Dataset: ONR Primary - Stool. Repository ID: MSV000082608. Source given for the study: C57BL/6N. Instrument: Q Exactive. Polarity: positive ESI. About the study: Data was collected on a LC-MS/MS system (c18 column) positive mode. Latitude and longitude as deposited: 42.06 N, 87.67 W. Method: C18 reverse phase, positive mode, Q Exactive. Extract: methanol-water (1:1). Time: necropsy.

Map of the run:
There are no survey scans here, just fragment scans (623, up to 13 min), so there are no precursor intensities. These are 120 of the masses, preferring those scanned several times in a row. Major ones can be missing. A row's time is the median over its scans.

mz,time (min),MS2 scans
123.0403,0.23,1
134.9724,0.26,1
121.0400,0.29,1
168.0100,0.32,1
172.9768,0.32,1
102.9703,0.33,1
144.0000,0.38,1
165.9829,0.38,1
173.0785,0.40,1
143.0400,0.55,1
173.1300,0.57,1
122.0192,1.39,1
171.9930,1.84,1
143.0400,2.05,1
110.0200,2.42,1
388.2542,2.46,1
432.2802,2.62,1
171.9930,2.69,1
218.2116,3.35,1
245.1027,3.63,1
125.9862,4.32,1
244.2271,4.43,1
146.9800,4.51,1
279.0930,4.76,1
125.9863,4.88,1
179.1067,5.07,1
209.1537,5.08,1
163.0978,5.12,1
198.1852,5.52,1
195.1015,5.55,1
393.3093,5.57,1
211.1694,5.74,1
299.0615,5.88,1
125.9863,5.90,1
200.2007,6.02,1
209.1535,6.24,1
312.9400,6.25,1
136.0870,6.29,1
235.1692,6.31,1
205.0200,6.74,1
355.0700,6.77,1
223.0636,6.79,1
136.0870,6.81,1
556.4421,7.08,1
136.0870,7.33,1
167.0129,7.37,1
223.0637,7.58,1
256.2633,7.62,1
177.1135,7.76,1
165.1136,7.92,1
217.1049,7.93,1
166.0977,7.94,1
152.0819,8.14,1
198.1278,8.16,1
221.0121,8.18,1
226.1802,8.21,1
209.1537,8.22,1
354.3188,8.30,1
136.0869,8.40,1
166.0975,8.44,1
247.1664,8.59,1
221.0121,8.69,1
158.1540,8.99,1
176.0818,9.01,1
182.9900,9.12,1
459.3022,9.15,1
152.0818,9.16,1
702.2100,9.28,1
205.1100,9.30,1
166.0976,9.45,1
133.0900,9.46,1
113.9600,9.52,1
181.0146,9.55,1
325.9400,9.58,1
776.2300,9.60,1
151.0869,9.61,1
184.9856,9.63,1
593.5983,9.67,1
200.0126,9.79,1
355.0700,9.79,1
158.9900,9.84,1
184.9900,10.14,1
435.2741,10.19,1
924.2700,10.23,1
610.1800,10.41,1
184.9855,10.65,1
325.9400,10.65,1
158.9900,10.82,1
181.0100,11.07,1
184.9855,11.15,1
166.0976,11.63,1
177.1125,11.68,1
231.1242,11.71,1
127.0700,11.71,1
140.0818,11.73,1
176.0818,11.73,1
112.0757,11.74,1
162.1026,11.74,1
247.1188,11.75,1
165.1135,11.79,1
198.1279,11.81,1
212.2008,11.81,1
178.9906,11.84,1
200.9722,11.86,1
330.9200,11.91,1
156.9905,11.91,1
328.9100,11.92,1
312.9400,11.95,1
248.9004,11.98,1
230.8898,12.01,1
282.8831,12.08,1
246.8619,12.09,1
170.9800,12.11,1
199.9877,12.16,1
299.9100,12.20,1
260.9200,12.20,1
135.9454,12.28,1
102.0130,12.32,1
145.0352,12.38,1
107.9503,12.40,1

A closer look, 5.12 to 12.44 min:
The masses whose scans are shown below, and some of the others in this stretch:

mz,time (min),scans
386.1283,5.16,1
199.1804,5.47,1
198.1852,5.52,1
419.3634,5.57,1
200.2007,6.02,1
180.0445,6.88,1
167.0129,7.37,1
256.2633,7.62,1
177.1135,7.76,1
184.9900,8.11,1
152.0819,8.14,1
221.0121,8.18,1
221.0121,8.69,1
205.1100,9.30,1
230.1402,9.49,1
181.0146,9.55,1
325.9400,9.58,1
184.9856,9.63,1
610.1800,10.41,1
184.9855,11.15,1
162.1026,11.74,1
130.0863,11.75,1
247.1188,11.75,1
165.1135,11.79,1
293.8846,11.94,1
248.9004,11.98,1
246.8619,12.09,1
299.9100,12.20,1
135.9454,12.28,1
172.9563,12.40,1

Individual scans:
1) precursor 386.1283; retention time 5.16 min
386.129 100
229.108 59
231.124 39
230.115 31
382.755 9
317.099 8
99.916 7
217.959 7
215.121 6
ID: Likely formula C18H19N5O3S ([M+H]+, ion C18H20N5O3S+). This scan alone may not settle the call. Confidence 0.82.
Possible structures for C18H19N5O3S [M+H]+ (probability):
- 21% Nc1ccc(S(=O)(=O)Nc2nc3ccccc3nc2N2CCOCC2)cc1
- 79% none of these
Peaks:
- 229.108 C12H13N4O+
- 231.124 C12H15N4O+
- 386.129 C18H20N5O3S+ precursor

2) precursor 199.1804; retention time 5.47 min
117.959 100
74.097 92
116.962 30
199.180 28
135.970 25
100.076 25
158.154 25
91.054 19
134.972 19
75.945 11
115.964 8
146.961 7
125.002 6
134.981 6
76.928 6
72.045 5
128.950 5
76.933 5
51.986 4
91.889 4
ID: Ion formula probably C11H23N2O+.

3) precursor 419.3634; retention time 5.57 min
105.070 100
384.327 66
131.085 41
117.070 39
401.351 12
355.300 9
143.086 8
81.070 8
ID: Likely formula C26H46N2O2 ([M+H]+, ion C26H47N2O2+). Confidence 0.84.
Peaks:
- 81.070 C6H9+
- 105.070 C8H9+
- 117.070 C9H9+
- 131.085 C10H11+
- 143.086 C11H11+
- 355.300 C25H39O+
- 384.327 C26H42NO+ loss of H2O + NH3
- 401.351 C26H45N2O+ loss of H2O

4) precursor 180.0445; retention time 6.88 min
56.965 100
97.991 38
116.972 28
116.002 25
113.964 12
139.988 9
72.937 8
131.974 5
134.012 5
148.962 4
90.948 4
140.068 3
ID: Probably not a sample metabolite as such: calcium adduct ion, CaC6H10N3O+. Confidence 0.94.

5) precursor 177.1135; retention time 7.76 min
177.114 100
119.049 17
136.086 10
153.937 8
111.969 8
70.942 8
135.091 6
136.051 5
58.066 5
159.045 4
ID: Ion formula probably C9H13N4+. This ion alone may not settle the call.

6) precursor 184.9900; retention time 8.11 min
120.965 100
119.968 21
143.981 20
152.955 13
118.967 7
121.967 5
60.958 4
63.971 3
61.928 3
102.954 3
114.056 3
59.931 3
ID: Reads as inorganic or metal-containing ion. Confidence 0.80.

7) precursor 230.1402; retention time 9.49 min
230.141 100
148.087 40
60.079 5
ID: Likely formula C12H15N5 ([M+H]+, ion C12H16N5+). This scan alone may not settle the call. Confidence 0.72.
Peaks:
- 148.087 C8H10N3+ loss of C4H6N2
- 230.141 C12H16N5+ precursor

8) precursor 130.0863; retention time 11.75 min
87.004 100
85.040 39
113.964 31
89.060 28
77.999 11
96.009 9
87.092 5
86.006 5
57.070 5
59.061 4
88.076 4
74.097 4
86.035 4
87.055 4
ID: Ion formula C6H12NO2+; adduct and structure open. Much of the strong signal is not assigned to this ion.

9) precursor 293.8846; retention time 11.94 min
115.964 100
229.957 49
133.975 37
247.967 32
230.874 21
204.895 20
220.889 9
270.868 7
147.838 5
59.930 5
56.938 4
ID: Reads as inorganic or metal-containing ion. Confidence 0.80.

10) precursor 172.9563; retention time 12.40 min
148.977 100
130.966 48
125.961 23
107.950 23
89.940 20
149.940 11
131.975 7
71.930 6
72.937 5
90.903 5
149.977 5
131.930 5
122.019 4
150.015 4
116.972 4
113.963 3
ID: Reads as inorganic or metal-containing ion. Confidence 0.80.

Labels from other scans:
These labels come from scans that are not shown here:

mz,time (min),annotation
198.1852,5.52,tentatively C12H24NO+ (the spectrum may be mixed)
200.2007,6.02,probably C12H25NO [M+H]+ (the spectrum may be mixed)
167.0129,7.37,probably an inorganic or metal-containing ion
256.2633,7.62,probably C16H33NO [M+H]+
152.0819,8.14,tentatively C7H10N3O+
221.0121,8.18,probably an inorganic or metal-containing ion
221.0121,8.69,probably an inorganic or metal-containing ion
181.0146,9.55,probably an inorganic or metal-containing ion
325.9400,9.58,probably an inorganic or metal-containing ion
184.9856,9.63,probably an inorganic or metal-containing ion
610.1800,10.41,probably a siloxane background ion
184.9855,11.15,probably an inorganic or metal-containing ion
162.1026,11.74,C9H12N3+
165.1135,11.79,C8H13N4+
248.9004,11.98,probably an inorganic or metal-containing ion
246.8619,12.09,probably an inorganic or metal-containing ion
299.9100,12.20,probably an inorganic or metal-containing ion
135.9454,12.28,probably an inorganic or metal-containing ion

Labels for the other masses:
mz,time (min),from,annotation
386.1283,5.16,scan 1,probably C18H19N5O3S [M+H]+
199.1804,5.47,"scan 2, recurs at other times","tentatively C11H23N2O+ (perhaps background, or a peak's tail)"
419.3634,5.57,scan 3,probably C26H46N2O2 [M+H]+
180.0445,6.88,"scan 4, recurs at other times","probably a calcium adduct ion (perhaps background, or a peak's tail)"
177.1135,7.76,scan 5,tentatively C9H13N4+
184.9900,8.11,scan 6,probably an inorganic or metal-containing ion
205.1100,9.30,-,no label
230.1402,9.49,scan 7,probably C12H15N5 [M+H]+
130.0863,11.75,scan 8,probably C6H12NO2+ (the spectrum may be mixed)
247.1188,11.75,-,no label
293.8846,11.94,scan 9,probably an inorganic or metal-containing ion
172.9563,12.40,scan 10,probably an inorganic or metal-containing ion